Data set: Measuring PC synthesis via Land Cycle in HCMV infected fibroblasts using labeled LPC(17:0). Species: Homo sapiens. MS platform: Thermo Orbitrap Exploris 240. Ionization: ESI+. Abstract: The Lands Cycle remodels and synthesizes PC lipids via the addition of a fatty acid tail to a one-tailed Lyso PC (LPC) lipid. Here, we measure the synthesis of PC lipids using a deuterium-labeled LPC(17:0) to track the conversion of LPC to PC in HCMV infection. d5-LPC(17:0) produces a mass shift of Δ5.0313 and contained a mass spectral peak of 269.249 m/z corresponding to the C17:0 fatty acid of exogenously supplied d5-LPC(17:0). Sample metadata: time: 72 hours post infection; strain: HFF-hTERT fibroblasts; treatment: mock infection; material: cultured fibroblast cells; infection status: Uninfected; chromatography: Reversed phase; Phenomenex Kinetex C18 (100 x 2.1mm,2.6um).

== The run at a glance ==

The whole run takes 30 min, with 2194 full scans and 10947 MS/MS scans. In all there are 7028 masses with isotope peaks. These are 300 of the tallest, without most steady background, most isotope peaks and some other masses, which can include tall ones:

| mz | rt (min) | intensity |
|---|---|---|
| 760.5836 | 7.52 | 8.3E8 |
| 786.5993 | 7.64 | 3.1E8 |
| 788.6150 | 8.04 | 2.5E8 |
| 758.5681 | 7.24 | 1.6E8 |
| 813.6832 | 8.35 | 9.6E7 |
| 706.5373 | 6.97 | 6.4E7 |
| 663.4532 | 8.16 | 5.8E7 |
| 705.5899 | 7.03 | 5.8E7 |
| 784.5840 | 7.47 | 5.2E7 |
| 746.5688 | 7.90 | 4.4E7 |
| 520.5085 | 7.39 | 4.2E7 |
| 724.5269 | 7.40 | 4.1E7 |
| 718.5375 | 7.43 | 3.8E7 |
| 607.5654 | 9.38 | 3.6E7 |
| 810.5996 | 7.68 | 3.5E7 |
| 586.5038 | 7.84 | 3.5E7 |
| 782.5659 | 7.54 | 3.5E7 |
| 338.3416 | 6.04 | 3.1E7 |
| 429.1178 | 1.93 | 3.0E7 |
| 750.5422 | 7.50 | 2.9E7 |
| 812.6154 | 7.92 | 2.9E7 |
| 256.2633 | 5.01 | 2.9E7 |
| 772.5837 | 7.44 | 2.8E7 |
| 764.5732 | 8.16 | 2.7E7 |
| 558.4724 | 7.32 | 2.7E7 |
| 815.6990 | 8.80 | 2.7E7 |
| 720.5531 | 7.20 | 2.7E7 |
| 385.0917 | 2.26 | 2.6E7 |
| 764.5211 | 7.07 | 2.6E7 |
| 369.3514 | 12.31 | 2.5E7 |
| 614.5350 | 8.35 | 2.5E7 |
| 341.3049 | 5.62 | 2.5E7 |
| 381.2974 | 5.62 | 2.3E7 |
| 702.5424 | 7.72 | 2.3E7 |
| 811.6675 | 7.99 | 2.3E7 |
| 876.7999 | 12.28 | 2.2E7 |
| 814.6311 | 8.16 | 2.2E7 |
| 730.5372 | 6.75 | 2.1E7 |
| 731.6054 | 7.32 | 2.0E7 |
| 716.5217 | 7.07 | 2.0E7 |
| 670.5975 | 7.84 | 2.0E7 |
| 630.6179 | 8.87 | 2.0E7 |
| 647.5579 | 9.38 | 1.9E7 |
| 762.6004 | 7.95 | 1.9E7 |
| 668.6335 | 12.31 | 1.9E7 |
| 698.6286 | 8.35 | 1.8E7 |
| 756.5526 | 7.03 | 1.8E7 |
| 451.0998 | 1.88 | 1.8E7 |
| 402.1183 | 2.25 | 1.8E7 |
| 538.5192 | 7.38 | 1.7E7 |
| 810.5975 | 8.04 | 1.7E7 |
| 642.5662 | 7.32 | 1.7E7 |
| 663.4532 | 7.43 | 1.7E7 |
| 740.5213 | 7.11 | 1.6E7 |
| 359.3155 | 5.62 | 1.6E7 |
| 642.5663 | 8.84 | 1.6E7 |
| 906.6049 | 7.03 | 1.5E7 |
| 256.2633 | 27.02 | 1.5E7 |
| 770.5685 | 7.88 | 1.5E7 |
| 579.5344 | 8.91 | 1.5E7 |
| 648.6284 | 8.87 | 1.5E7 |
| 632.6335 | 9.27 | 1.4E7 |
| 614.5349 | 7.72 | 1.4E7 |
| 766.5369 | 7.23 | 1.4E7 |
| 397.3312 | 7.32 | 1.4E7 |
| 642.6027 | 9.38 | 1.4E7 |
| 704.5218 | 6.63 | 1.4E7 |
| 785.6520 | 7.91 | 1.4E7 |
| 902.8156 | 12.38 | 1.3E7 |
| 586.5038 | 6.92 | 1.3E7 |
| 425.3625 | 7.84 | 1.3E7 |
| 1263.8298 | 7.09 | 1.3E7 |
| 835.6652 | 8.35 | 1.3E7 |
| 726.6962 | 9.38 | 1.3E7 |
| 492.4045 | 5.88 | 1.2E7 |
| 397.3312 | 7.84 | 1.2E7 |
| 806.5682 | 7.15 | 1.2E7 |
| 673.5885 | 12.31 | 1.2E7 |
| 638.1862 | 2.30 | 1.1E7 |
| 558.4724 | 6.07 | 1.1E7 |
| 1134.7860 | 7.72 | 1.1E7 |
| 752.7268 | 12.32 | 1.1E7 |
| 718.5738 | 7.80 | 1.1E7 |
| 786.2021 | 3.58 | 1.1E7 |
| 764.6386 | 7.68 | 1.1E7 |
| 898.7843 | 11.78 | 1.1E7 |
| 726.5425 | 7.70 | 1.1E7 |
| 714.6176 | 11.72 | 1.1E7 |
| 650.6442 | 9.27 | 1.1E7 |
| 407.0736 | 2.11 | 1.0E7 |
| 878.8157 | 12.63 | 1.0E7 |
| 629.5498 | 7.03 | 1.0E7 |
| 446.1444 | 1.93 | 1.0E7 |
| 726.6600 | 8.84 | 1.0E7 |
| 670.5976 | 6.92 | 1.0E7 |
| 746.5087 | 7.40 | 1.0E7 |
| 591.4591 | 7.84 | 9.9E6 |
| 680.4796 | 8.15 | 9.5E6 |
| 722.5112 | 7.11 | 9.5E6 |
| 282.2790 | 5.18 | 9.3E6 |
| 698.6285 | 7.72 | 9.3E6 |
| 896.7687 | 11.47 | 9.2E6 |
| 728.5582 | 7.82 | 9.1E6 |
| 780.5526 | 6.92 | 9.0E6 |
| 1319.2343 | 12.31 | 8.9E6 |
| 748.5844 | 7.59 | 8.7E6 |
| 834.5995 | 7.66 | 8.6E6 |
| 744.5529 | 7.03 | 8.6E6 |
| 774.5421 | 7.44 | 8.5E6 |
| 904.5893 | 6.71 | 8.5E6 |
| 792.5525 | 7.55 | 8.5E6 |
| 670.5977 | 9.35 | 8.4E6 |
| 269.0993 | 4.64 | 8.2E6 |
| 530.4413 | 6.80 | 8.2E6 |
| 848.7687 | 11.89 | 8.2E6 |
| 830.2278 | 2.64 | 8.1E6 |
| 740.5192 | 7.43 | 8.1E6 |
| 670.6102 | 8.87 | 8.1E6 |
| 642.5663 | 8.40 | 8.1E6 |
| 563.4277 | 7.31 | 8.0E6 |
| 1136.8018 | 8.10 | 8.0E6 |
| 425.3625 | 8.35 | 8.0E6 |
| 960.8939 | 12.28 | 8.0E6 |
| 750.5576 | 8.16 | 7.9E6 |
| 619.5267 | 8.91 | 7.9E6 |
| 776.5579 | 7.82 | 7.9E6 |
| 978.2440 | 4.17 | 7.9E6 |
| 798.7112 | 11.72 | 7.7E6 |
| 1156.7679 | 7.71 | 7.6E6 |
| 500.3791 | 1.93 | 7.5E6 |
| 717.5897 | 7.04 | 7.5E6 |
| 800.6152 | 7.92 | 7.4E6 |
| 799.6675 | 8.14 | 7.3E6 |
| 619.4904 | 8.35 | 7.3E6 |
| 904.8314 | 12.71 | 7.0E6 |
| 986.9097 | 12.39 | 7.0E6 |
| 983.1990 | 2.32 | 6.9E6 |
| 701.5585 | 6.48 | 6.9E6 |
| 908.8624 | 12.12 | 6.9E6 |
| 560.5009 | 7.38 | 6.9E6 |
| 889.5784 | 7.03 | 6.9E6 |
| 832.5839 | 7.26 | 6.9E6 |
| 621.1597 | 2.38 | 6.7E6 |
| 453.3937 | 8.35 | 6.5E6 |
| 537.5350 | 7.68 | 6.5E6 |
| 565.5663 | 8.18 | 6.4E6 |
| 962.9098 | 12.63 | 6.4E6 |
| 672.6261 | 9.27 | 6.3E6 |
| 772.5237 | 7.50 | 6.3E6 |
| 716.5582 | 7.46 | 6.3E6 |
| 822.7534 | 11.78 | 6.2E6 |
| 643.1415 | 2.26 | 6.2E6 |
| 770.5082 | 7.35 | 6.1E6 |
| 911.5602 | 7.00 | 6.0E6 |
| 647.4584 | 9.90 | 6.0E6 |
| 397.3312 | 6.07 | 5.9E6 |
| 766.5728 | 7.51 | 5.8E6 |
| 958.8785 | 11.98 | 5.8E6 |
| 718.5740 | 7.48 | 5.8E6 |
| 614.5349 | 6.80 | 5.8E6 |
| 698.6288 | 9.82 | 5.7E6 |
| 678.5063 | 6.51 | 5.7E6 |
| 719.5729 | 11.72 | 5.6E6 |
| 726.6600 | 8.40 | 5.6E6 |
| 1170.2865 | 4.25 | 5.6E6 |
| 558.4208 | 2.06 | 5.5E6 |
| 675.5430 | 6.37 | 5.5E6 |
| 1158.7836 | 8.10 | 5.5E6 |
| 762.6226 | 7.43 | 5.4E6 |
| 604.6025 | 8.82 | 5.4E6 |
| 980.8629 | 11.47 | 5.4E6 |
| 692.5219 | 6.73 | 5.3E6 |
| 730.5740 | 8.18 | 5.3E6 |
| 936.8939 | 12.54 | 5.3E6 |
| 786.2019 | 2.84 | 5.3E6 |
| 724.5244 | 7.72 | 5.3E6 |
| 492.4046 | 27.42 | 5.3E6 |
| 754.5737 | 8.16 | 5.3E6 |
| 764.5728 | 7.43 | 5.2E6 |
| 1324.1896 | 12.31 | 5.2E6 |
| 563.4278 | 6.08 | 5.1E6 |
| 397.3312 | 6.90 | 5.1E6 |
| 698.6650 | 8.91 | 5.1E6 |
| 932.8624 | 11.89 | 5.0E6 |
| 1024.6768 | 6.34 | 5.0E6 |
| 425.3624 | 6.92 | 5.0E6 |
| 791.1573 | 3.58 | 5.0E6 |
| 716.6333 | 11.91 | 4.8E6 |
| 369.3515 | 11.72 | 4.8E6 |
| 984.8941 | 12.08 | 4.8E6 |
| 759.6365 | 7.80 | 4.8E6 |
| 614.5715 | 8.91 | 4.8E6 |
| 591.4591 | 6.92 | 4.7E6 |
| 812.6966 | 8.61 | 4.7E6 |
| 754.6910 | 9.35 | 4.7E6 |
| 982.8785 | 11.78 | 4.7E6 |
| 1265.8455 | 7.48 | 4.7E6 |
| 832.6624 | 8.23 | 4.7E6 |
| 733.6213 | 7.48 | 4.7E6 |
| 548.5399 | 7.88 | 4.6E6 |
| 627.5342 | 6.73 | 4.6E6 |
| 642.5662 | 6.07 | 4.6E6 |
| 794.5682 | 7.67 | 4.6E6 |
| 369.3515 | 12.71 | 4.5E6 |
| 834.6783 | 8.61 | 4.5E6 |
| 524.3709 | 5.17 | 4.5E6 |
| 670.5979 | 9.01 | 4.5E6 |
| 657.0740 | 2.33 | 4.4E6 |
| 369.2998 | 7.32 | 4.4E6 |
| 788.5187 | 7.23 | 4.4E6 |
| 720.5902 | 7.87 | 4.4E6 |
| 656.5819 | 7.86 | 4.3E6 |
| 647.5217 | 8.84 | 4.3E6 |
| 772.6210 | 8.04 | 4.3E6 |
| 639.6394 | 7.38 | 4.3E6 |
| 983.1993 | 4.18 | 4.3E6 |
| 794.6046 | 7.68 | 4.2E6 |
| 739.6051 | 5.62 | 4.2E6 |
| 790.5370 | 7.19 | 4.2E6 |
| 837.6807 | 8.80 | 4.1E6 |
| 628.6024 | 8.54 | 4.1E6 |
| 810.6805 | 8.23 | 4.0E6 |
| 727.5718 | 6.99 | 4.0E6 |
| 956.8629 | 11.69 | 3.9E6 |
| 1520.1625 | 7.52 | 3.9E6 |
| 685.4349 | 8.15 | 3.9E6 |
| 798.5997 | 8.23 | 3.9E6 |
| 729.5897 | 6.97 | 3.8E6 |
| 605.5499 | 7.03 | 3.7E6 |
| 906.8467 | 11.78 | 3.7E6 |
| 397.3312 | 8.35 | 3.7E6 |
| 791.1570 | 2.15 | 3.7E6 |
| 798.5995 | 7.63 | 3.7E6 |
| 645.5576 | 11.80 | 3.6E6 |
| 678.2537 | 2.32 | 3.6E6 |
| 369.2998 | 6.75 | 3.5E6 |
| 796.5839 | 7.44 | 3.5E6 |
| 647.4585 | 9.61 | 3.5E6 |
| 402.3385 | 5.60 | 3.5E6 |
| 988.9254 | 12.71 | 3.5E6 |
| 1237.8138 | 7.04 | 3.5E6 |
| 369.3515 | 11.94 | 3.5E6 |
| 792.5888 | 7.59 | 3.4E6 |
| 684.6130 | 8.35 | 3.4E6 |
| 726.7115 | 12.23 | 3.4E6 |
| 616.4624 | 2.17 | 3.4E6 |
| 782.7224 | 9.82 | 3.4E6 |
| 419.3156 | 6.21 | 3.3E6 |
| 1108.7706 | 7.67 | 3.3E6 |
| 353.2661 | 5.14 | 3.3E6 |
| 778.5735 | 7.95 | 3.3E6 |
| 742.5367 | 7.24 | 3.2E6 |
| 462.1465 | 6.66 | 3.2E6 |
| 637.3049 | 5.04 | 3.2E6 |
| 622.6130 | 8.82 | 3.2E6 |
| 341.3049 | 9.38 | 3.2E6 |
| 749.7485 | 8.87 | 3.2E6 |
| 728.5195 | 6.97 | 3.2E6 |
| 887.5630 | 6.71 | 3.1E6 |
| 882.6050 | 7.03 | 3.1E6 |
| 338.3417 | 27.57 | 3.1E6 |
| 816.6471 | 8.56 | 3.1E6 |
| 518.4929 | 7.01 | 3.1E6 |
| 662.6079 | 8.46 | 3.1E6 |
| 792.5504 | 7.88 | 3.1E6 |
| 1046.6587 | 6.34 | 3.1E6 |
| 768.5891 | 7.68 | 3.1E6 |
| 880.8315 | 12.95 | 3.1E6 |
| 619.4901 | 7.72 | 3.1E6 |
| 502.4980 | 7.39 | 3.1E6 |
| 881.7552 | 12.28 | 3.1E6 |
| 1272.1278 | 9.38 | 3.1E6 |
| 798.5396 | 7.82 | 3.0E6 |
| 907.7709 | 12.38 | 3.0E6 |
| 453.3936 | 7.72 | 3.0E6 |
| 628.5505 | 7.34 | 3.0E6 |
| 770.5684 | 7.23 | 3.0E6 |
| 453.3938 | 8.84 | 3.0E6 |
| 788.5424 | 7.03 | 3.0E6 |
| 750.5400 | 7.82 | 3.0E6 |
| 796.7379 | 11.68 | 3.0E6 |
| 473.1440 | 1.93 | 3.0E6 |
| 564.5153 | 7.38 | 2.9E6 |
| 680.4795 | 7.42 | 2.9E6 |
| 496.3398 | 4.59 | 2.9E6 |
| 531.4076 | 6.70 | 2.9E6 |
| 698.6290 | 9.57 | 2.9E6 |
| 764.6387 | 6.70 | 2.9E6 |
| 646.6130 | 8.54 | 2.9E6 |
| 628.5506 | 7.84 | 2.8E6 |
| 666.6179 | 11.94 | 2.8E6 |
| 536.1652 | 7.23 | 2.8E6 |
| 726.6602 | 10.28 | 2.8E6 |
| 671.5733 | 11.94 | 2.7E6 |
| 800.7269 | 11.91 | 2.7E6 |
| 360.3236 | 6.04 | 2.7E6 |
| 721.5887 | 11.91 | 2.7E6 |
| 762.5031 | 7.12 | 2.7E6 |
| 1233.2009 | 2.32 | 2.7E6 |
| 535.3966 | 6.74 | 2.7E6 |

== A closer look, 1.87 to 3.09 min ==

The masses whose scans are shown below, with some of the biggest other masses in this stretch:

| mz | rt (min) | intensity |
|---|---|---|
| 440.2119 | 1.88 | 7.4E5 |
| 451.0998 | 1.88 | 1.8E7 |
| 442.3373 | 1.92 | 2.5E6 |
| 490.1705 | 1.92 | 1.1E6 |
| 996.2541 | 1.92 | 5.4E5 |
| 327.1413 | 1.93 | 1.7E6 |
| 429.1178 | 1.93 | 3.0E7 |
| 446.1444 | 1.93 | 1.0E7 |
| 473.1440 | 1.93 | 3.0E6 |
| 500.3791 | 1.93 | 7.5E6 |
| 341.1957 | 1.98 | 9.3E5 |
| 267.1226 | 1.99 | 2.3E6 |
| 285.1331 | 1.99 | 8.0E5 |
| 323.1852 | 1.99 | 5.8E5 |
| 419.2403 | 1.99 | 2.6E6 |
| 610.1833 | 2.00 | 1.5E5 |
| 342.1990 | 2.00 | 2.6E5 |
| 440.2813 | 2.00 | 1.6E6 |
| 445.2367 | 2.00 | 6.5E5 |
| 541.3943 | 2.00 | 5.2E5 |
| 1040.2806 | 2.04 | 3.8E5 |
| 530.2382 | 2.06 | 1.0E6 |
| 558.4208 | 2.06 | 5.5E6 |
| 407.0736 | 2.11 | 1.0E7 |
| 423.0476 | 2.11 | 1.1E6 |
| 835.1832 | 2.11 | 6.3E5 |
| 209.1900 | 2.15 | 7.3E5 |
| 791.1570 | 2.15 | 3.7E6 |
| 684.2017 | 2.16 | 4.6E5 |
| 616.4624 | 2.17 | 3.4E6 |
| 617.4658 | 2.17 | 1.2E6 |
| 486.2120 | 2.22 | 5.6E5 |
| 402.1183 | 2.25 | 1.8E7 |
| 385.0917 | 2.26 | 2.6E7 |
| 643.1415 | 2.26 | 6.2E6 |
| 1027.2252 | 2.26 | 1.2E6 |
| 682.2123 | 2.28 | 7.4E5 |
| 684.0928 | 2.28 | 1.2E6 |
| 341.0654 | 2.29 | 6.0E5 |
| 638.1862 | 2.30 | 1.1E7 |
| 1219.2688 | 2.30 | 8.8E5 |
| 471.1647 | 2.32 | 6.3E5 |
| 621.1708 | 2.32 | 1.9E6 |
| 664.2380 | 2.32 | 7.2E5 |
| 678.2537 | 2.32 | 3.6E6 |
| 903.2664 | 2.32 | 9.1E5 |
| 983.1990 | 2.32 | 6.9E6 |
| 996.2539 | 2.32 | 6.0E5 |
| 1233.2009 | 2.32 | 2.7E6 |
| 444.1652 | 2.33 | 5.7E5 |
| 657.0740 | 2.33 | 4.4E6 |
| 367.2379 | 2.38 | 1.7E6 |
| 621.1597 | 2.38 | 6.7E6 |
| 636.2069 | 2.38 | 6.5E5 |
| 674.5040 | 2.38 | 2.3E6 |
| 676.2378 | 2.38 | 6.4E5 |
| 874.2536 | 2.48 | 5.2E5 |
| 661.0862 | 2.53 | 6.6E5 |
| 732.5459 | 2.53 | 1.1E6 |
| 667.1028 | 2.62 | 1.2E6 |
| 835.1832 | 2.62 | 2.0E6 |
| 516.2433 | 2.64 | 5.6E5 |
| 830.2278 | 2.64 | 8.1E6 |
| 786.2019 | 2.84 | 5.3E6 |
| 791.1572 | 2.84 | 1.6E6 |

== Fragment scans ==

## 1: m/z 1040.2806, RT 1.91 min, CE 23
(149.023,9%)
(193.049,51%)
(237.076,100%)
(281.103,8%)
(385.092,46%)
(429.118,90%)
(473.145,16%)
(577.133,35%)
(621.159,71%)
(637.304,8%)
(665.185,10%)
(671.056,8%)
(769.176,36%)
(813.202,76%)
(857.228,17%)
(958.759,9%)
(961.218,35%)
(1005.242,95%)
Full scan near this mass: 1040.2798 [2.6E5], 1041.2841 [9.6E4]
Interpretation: Ion C52H50NO22+, likely [M+NH4]+ of C52H46O22; structure open. (p = 0.74).
Peak formulas, by exact mass:
  149.023 = C8H5O3+
  193.049 = C10H9O4+
  237.076 = C12H13O5+
  281.103 = C14H17O6+
  385.092 = C20H17O8+
  429.118 = C22H21O9+
  473.145 = C24H25O10+
  577.133 = C30H25O12+
  621.159 = C32H29O13+
  665.185 = C34H33O14+
  769.176 = C40H33O16+
  813.202 = C42H37O17+
  857.228 = C44H41O18+
  961.218 = C50H41O20+
  1005.242 = C52H45O21+

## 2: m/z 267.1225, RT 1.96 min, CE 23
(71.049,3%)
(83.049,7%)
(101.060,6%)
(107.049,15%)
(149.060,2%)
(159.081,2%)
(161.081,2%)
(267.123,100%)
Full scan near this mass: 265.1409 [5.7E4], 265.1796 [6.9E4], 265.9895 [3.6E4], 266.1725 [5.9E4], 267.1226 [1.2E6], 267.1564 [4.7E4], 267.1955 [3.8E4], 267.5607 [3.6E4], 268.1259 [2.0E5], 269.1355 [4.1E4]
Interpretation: Composition C14H19O5+; not identified further. (p = 0.99).
Peak formulas, by exact mass:
  71.049 = C4H7O+
  83.049 = C5H7O+
  101.060 = C5H9O2+
  107.049 = C7H7O+
  149.060 = C9H9O2+
  159.081 = C11H11O+
  161.081 = C7H13O4+
  267.123 = C14H19O5+ (precursor)

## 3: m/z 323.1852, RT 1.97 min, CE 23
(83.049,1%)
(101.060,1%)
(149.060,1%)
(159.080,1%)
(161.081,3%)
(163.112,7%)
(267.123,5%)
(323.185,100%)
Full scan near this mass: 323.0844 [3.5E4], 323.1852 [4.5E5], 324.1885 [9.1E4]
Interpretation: Ion formula probably C18H27O5+. (p = 0.60).
Peak formulas, by exact mass:
  83.049 = C5H7O+
  101.060 = C5H9O2+
  149.060 = C9H9O2+
  159.080 = C11H11O+
  161.081 = C7H13O4+
  163.112 = C11H15O+
  267.123 = C14H19O5+
  323.185 = C18H27O5+ (precursor)
Candidates for C18H26O5 [M+H]+, with the chance of each:
  CC(C)(C)c1cc(CCC(=O)OCC2(CO)COC2)ccc1O (in silico) (0.14)
  something else (0.86)

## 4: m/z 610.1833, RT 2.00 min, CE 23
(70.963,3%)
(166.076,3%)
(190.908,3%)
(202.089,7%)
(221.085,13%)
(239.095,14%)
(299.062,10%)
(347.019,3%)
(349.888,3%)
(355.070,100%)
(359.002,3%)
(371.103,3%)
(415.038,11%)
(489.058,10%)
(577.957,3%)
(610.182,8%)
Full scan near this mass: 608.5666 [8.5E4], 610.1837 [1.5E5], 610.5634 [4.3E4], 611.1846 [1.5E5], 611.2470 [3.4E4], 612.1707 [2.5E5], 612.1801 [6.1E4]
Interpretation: Likely siloxane background ion. (p = 0.95)

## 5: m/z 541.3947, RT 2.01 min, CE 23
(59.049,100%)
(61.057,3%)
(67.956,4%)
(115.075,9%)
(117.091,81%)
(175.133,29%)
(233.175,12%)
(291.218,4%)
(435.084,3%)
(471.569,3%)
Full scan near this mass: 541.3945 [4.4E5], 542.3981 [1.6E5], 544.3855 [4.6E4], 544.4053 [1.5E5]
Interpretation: C27H56O10, seen as [M+H]+. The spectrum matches PPG (9), O(CC(C)OCC(C)OCC(C)O)C(C)COC(C)COC(C)COC(C)COC(C)COC(C)CO (MSI level 2).
Peak formulas, by exact mass:
  59.049 = C3H7O+
  115.075 = C6H11O2+
  117.091 = C6H13O2+
  175.133 = C9H19O3+
  233.175 = C12H25O4+

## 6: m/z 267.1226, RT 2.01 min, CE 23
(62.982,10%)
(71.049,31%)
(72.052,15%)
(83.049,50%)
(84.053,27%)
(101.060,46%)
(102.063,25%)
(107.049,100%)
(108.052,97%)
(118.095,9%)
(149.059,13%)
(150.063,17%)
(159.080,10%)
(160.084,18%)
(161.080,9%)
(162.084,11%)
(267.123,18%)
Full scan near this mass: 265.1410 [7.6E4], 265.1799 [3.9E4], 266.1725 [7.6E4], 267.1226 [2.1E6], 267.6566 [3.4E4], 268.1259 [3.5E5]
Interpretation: Ion formula probably C14H19O5+. (p = 0.81).
Peak formulas, by exact mass:
  71.049 = C4H7O+
  83.049 = C5H7O+
  101.060 = C5H9O2+
  107.049 = C7H7O+
  149.059 = C9H9O2+
  159.080 = C11H11O+
  161.080 = C7H13O4+
  267.123 = C14H19O5+ (precursor)
Candidates for C14H18O5 [M+H]+, with the chance of each:
  COC1CC(O)C2OC(c3ccccc3)OCC2O1 (0.07)
  Methyl 4,6-O-benzylidene-3-deoxy-a-glucopyranoside, COC1OC2COC(c3ccccc3)OC2CC1O (0.06)
  something else (0.87)

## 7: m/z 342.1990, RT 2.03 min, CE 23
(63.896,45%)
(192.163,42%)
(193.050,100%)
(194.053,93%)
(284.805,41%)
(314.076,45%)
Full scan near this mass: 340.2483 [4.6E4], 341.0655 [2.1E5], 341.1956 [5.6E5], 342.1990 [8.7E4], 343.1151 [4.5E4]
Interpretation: Ion formula probably C18H29O6+. The selected precursor is its M+1 isotope peak.

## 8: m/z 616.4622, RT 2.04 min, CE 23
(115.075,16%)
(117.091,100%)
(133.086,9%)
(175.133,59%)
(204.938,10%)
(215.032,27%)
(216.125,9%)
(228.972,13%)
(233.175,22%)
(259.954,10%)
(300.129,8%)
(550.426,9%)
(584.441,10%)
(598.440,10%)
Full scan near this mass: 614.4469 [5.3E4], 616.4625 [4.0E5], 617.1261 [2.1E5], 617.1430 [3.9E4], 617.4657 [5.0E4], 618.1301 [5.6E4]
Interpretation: Likely PPG (10), CC(O)COC(C)COC(C)COC(C)COC(C)COC(C)COC(C)COC(C)COC(C)COC(C)CO or a close isomer (C30H62O11, [M+NH4]+). (p = 0.88).
Peak formulas, by exact mass:
  115.075 = C6H11O2+
  117.091 = C6H13O2+
  133.086 = C6H13O3+
  175.133 = C9H19O3+
  233.175 = C12H25O4+
  300.129 = C10H22NO9+
Candidates for C30H62O11 [M+NH4]+, with the chance of each:
  PPG (10), CC(O)COC(C)COC(C)COC(C)COC(C)COC(C)COC(C)COC(C)COC(C)COC(C)CO (0.44)
  CC(O)COC(C)COC(C)COC(C)COC(C)COCC(C)OCC(C)OCC(C)OCC(C)OCC(C)O (0.10)
  something else (0.46)

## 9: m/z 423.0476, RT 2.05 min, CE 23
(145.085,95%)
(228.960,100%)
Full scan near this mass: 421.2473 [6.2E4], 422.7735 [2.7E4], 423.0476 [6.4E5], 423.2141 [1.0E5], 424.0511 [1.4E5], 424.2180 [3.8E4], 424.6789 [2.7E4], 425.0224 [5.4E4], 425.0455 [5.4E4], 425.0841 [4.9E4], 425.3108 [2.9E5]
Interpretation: Ion formula probably C20H16KO8+. Another ion of the same compound would help confirm this.

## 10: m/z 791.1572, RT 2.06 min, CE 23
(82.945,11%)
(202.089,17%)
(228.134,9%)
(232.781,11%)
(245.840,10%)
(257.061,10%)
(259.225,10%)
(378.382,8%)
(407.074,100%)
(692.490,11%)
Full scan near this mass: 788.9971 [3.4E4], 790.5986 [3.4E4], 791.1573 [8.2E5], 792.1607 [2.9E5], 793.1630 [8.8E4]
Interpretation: Comes out with scan 9, and the two masses fit one molecule, C20H16O8, as [M+K]+ there and [2M+Na]+ here. [2M+Na]+ of C20H16O8; best candidate, uncertain: O=C1OCCOC(=O)c2ccc(cc2)C(=O)OCCOC(=O)c2ccc1cc2. Another ion of the same compound would help confirm this. (p = 0.57).
Peak formulas, by exact mass:
  407.074 = C20H16NaO8+

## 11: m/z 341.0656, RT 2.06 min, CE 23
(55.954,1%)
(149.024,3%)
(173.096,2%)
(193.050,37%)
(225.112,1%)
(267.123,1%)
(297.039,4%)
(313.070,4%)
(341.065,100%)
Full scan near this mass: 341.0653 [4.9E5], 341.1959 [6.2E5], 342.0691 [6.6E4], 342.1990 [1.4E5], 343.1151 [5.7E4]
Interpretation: Composition C18H13O7+; not identified further. (p = 0.98).
Peak formulas, by exact mass:
  149.024 = C8H5O3+
  193.050 = C10H9O4+
  297.039 = C16H9O6+
  313.070 = C17H13O6+
  341.065 = C18H13O7+ (precursor)
Candidates for C18H14O8 [M+H-H2O]+, with the chance of each:
  O=C(O)c1ccccc1C(=O)OCCOC(=O)c1ccccc1C(=O)O (0.35)
  something else (0.65)

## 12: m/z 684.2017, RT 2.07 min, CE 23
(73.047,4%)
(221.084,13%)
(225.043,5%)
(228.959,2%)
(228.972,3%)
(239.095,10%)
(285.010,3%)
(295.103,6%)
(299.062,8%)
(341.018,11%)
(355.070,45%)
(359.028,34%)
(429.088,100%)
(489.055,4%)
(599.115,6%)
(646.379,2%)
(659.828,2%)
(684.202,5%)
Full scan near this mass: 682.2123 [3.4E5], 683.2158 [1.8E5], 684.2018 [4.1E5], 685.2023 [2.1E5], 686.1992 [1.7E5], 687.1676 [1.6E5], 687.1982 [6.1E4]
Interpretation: Likely siloxane background ion. (p = 0.95)

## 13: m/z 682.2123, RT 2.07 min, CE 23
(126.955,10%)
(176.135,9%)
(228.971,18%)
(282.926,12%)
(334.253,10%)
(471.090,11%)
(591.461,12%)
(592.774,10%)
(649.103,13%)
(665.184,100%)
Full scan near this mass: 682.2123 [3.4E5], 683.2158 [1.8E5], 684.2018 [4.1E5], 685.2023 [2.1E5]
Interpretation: Unknown.

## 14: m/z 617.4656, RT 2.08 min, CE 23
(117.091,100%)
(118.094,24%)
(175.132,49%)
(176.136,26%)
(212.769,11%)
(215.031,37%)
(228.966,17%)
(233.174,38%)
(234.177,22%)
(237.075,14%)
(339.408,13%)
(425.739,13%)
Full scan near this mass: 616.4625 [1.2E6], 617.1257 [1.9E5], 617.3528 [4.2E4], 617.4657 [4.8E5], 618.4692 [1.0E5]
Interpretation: Likely PPG (10), CC(O)COC(C)COC(C)COC(C)COC(C)COC(C)COC(C)COC(C)COC(C)COC(C)CO or a close isomer (C30H62O11, [M+NH4]+). (p = 0.88) Likely class: Organooxygen compounds. The selected precursor is its M+1 isotope peak.

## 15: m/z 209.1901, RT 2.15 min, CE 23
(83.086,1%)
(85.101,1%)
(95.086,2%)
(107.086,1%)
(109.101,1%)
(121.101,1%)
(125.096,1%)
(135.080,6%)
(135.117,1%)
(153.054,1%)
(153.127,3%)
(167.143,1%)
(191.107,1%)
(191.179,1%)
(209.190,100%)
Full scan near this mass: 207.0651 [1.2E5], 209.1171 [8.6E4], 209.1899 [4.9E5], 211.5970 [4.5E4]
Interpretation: Composition C14H25O+; not identified further. (p = 1.00).
Peak formulas, by exact mass:
  83.086 = C6H11+
  85.101 = C6H13+
  95.086 = C7H11+
  107.086 = C8H11+
  109.101 = C8H13+
  121.101 = C9H13+
  125.096 = C8H13O+
  135.117 = C10H15+
  153.127 = C10H17O+
  167.143 = C11H19O+
  191.179 = C14H23+
  209.190 = C14H25O+ (precursor)

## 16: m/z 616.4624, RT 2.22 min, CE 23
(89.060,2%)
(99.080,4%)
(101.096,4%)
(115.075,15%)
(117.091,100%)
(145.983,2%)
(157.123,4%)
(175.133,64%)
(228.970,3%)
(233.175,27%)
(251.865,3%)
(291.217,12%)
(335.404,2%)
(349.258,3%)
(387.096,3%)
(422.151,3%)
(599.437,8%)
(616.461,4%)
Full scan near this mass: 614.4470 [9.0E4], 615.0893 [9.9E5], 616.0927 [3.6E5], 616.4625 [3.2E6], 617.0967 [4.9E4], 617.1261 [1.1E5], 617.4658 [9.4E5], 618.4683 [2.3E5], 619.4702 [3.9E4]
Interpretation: [M+NH4]+ of C30H62O11: PPG (10), CC(O)COC(C)COC(C)COC(C)COC(C)COC(C)COC(C)COC(C)COC(C)COC(C)CO, or an isomer much like it. (p = 0.93).
Peak formulas, by exact mass:
  115.075 = C6H11O2+
  117.091 = C6H13O2+
  175.133 = C9H19O3+
  233.175 = C12H25O4+
  291.217 = C15H31O5+
  599.437 = C30H63O11+
  616.461 = C30H66NO11+ (precursor)
Candidates for C30H62O11 [M+NH4]+, with the chance of each:
  PPG (10), CC(O)COC(C)COC(C)COC(C)COC(C)COC(C)COC(C)COC(C)COC(C)COC(C)CO (0.47)
  CC(O)COC(C)COC(C)COC(C)COC(C)COCC(C)OCC(C)OCC(C)OCC(C)OCC(C)O (0.10)
  something else (0.43)

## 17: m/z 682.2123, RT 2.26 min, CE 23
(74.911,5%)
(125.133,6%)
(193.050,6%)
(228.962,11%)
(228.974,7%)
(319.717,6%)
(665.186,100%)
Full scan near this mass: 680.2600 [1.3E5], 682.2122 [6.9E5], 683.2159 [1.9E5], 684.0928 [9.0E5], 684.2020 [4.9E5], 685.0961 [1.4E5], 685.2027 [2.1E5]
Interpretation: Candidate ion formulas, none certain: C31H36F3N3O9P+, score 0.10. Neutral losses: NH3 to 665.186.

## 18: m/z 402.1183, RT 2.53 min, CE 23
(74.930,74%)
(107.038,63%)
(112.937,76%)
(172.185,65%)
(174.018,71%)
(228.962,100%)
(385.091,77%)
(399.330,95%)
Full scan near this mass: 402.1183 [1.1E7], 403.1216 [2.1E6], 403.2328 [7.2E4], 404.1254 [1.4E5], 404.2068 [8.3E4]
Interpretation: Ion formula probably C20H20NO8+. Another ion of the same compound would help confirm this. Some main peaks are unassigned, so the spectrum may be mixed.

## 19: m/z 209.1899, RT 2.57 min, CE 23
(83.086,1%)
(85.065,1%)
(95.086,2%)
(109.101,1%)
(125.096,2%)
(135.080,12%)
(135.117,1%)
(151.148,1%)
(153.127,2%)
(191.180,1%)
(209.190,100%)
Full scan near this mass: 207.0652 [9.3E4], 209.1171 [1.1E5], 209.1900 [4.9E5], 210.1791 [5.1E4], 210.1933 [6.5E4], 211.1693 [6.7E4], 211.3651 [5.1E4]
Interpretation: Composition C14H25O+; not identified further.

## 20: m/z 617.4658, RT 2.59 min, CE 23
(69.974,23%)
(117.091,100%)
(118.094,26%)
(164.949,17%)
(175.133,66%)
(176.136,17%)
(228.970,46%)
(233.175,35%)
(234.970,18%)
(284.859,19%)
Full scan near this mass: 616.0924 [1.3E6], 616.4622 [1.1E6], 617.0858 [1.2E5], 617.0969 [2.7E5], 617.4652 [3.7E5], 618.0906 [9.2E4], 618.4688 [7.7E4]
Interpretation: Likely PPG (10), CC(O)COC(C)COC(C)COC(C)COC(C)COC(C)COC(C)COC(C)COC(C)COC(C)CO or a close isomer (C30H62O11, [M+NH4]+). The selected precursor is its M+1 isotope peak. (p = 0.79) The spectrum may be mixed.

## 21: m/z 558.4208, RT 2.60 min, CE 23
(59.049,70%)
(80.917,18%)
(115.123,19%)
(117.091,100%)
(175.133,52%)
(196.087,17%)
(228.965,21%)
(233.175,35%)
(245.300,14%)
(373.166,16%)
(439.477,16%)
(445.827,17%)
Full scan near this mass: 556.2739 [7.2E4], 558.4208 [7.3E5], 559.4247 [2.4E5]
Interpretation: This mass peaks at the same time as that of scan 5, and together they fit one molecule, C27H56O10, as [M+H]+ there and [M+NH4]+ here. [M+NH4]+ of C27H56O10; best candidate, uncertain: PPG (9), CC(O)COC(C)COC(C)COC(C)COC(C)COC(C)COC(C)COC(C)COC(C)CO. This scan alone may not settle the call. (p = 0.65).
Peak formulas, by exact mass:
  59.049 = C3H7O+
  117.091 = C6H13O2+
  175.133 = C9H19O3+
  233.175 = C12H25O4+
Candidates for C27H56O10 [M+NH4]+, with the chance of each:
  PPG (9), CC(O)COC(C)COC(C)COC(C)COC(C)COC(C)COC(C)COC(C)COC(C)CO (0.65)
  something else (0.35)

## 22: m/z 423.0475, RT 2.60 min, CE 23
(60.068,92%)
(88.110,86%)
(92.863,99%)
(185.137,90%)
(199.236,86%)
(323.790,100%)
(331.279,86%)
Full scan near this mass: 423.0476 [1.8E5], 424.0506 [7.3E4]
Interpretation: This mass peaks at the same time as that of scan 10, and together they fit one molecule, C20H16O8, as [2M+Na]+ there and [M+K]+ here. That would make the ion C20H16KO8+.

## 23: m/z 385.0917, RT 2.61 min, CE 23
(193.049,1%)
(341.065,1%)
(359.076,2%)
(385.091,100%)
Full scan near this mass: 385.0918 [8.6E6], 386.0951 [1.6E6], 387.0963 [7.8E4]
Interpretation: Appears at about the same time as scan 18, whose fragments include this mass, so it may be a piece broken off in the ion source. Without that clue: [M+H]+ of C20H16O8; best candidate, uncertain: O=C1OCCOC(=O)c2ccc(cc2)C(=O)OCCOC(=O)c2ccc1cc2. (p = 0.63).
Peak formulas, by exact mass:
  193.049 = C10H9O4+
  341.065 = C18H13O7+
  359.076 = C18H15O8+
  385.091 = C20H17O8+ (precursor)
Candidates for C20H16O8 [M+H]+, with the chance of each:
  O=C1OCCOC(=O)c2ccc(cc2)C(=O)OCCOC(=O)c2ccc1cc2 (0.63)
  O=C1OCCOC(=O)c2cccc(c2)C(=O)OCCOC(=O)c2cccc1c2 (0.05)
  something else (0.32)

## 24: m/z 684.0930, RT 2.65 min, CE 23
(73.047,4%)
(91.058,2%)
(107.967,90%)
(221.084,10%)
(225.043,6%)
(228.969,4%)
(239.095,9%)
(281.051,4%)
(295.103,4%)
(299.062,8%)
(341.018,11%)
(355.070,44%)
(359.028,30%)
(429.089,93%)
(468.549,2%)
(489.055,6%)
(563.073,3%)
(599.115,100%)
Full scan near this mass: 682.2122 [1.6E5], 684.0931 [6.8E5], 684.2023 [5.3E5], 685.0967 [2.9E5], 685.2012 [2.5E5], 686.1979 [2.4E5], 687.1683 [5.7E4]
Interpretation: Likely siloxane background ion. (p = 0.95)

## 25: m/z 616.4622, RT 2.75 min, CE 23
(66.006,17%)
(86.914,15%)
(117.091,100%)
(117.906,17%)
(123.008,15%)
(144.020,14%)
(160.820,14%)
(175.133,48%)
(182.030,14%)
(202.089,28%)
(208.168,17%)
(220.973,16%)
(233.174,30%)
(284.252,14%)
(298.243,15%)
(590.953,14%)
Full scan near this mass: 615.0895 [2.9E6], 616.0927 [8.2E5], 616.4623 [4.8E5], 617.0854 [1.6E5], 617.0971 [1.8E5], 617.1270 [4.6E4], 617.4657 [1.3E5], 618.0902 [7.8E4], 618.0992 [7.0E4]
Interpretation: Likely PPG (10), CC(O)COC(C)COC(C)COC(C)COC(C)COC(C)COC(C)COC(C)COC(C)COC(C)CO or a close isomer (C30H62O11, [M+NH4]+). This scan alone may not settle the call. (p = 0.79) The spectrum may be mixed.
Peak formulas, by exact mass:
  117.091 = C6H13O2+
  175.133 = C9H19O3+
  182.030 = C4H8NO7+
  233.174 = C12H25O4+
Candidates for C30H62O11 [M+NH4]+, with the chance of each:
  PPG (10), CC(O)COC(C)COC(C)COC(C)COC(C)COC(C)COC(C)COC(C)COC(C)COC(C)CO (0.31)
  something else (0.69)

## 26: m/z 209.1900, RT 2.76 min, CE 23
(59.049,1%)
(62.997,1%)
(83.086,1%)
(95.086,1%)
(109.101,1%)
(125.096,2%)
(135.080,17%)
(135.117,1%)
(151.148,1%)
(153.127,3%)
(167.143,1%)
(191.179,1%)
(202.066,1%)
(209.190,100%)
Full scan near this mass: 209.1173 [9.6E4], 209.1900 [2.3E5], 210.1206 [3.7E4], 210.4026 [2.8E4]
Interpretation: Composition C14H25O+; not identified further.

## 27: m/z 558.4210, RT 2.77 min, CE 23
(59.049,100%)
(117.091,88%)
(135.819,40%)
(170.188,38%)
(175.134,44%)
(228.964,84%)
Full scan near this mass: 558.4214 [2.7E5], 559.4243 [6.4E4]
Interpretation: This mass peaks at the same time as that of scan 5, and the two masses fit one molecule, C27H56O10, as [M+H]+ there and [M+NH4]+ here. [M+NH4]+ of C27H56O10; best candidate, uncertain: PPG (9), CC(O)COC(C)COC(C)COC(C)COC(C)COC(C)COC(C)COC(C)COC(C)CO. (p = 0.65). Likely class: Organooxygen compounds. This scan alone may not settle the call.
Peak formulas, by exact mass:
  59.049 = C3H7O+
  117.091 = C6H13O2+
  175.134 = C9H19O3+
Candidates for C27H56O10 [M+NH4]+, with the chance of each:
  PPG (9), CC(O)COC(C)COC(C)COC(C)COC(C)COC(C)COC(C)COC(C)COC(C)CO (0.65)
  something else (0.35)

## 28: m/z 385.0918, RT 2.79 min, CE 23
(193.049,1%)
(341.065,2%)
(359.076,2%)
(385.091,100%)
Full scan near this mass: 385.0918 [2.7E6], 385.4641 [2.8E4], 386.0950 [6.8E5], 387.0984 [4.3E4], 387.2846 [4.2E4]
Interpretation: This mass peaks at the same time as that of scan 18, which has this ion among its fragments, so it may be a piece formed before the scan. Without that clue: [M+H]+ of C20H16O8; best candidate, uncertain: O=C1OCCOC(=O)c2ccc(cc2)C(=O)OCCOC(=O)c2ccc1cc2. (p = 0.63).
Peak formulas, by exact mass:
  193.049 = C10H9O4+
  341.065 = C18H13O7+
  359.076 = C18H15O8+
  385.091 = C20H17O8+ (precursor)
Candidates for C20H16O8 [M+H]+, with the chance of each:
  O=C1OCCOC(=O)c2ccc(cc2)C(=O)OCCOC(=O)c2ccc1cc2 (0.63)
  O=C1OCCOC(=O)c2cccc(c2)C(=O)OCCOC(=O)c2cccc1c2 (0.05)
  something else (0.32)

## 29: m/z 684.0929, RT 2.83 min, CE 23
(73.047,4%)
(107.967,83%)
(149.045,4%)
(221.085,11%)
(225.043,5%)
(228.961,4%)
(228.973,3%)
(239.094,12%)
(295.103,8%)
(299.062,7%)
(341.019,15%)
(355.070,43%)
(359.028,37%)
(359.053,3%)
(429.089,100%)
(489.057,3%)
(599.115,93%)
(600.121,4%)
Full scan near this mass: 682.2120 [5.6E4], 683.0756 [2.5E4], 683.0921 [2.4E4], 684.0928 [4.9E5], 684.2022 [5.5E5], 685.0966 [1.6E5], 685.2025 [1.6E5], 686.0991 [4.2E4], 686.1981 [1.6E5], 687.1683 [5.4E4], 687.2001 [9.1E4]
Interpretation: Likely siloxane background ion. (p = 0.95) The spectrum may be mixed.

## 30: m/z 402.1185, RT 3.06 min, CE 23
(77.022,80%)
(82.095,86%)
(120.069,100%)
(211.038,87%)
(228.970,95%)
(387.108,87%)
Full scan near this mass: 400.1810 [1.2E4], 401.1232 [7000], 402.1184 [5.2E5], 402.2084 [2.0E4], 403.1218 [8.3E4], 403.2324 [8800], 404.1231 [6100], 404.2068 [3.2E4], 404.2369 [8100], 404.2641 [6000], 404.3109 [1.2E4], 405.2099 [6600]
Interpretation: Ion formula probably C20H20NO8+. Another ion of the same compound would help confirm this. Some main peaks are unassigned, so the spectrum may be mixed.

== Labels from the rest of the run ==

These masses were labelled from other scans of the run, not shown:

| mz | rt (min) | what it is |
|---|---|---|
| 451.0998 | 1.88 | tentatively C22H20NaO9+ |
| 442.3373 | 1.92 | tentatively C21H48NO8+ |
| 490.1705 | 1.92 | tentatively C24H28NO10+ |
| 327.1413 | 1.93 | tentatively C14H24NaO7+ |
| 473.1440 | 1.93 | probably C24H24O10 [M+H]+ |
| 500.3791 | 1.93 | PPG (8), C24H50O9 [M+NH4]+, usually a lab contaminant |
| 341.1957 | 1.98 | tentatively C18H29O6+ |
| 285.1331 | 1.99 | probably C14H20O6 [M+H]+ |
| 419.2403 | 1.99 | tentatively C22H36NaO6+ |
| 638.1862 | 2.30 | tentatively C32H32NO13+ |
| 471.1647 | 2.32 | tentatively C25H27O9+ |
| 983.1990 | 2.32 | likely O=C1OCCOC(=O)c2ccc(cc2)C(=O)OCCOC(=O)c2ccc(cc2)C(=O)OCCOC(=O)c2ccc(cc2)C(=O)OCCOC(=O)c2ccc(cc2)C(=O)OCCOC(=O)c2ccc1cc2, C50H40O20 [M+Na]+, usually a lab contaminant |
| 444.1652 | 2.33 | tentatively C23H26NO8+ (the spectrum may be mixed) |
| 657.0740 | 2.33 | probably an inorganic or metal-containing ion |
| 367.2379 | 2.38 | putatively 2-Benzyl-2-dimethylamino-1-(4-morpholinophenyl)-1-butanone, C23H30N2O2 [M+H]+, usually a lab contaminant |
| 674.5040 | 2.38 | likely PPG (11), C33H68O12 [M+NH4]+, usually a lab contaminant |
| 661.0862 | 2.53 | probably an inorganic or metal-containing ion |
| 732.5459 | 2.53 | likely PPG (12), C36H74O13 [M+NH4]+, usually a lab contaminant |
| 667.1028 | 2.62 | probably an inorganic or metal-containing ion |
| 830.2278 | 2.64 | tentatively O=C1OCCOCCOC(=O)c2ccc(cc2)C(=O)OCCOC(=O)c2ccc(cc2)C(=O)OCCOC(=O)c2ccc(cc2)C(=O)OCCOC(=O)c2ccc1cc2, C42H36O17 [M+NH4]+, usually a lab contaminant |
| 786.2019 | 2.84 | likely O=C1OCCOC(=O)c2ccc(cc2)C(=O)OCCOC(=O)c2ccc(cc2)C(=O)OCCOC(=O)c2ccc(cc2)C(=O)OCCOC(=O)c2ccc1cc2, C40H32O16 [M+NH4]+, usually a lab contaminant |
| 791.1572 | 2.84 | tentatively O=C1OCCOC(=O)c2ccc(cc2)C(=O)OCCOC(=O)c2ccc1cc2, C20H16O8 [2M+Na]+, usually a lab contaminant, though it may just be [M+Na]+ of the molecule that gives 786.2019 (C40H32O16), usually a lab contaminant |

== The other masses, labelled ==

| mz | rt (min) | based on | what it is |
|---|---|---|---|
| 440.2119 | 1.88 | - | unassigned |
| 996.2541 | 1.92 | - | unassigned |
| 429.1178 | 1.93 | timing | probably [M+H]+ of the molecule that gives 451.0998 (tentatively C22H20O9) |
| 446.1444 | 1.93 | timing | probably [M+NH4]+ of the molecule that gives 451.0998 (tentatively C22H20O9) |
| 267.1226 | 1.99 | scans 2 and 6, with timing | probably [M+H-H2O]+ of the molecule that gives 285.1331 (C14H20O6) |
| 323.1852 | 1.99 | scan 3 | tentatively C18H27O5+ |
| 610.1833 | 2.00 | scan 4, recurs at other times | probably a siloxane background ion (perhaps background, or a peak's tail) |
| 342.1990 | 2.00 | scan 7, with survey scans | probably an isotope peak of 341.1957 |
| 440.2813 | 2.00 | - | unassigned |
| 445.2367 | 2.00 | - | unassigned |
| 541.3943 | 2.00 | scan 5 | putatively PPG (9), C27H56O10 [M+H]+, usually a lab contaminant |
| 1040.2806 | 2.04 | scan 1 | probably C52H46O22 [M+NH4]+ |
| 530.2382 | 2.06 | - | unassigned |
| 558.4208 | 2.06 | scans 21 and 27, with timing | probably [M+NH4]+ of the molecule that gives 541.3943 (putatively PPG (9)), usually a lab contaminant |
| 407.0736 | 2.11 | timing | probably [M+Na]+ of the molecule that gives 791.1570 (C20H16O8), usually a lab contaminant |
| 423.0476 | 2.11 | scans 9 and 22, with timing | probably [M+K]+ of the molecule that gives 791.1570 (C20H16O8), usually a lab contaminant |
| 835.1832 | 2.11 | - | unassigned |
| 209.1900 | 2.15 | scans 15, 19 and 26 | C14H25O+ |
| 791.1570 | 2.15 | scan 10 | tentatively O=C1OCCOC(=O)c2ccc(cc2)C(=O)OCCOC(=O)c2ccc1cc2, C20H16O8 [2M+Na]+, usually a lab contaminant |
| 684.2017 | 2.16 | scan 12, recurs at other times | probably a siloxane background ion (perhaps background, or a peak's tail) |
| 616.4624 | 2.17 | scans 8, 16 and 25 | likely PPG (10) or an isomer, C30H62O11 [M+NH4]+, usually a lab contaminant |
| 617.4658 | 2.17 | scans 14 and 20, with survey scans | probably an isotope peak of 616.4624 |
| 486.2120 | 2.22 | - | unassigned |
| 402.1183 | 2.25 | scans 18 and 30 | tentatively C20H20NO8+ (the spectrum may be mixed) |
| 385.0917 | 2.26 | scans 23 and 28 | tentatively O=C1OCCOC(=O)c2ccc(cc2)C(=O)OCCOC(=O)c2ccc1cc2, C20H16O8 [M+H]+, usually a lab contaminant |
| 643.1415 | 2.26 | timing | probably [M+Na]+ of the molecule that gives 638.1862 (tentatively C32H28O13) |
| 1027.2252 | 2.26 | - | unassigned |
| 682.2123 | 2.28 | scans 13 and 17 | unassigned |
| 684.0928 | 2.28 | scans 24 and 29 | probably a siloxane background ion |
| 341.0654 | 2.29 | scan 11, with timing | C18H13O7+, probably an in-source fragment of the molecule that gives 385.0917 (C20H16O8), usually a lab contaminant |
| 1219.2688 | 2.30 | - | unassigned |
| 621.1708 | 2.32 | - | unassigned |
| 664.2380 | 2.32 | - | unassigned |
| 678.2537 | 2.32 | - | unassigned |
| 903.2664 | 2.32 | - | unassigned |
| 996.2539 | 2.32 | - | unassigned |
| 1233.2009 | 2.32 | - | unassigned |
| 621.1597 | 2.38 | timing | probably [M+H]+ of the molecule that gives 638.1862 (tentatively C32H28O13) |
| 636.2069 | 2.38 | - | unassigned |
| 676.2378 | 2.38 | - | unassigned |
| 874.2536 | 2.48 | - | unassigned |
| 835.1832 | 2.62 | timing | probably [M+Na]+ of the molecule that gives 830.2278 (C42H36O17), usually a lab contaminant |
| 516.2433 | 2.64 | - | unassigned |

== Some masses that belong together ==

- At 1.88 min, 3 masses probably come from one molecule, C22H20O9: 451.0998 [M+Na]+, 429.1178 [M+H]+ and 446.1444 [M+NH4]+.
- At 1.99 min, 2 masses probably come from one molecule, C14H20O6: 285.1331 [M+H]+ and 267.1226 [M+H-H2O]+.
- At 2.00 min, 2 masses probably come from one molecule, putatively PPG (9) (C27H56O10), usually a lab contaminant: 541.3943 [M+H]+ and 558.4208 [M+NH4]+.
- At 2.15 min, 3 masses probably come from one molecule, tentatively O=C1OCCOC(=O)c2ccc(cc2)C(=O)OCCOC(=O)c2ccc1cc2 (C20H16O8), usually a lab contaminant: 791.1570 [2M+Na]+, 407.0736 [M+Na]+ and 423.0476 [M+K]+.
- At 2.26 min, 2 masses probably come from one molecule, tentatively O=C1OCCOC(=O)c2ccc(cc2)C(=O)OCCOC(=O)c2ccc1cc2 (C20H16O8), usually a lab contaminant: 385.0917 [M+H]+ and 341.0654 fragment.
- At 2.30 min, 3 masses probably come from one molecule, C32H28O13: 638.1862 [M+NH4]+, 621.1597 [M+H]+ and 643.1415 [M+Na]+.
- At 2.64 min, 2 masses probably come from one molecule, tentatively O=C1OCCOCCOC(=O)c2ccc(cc2)C(=O)OCCOC(=O)c2ccc(cc2)C(=O)OCCOC(=O)c2ccc(cc2)C(=O)OCCOC(=O)c2ccc1cc2 (C42H36O17), usually a lab contaminant: 830.2278 [M+NH4]+ and 835.1832 [M+Na]+.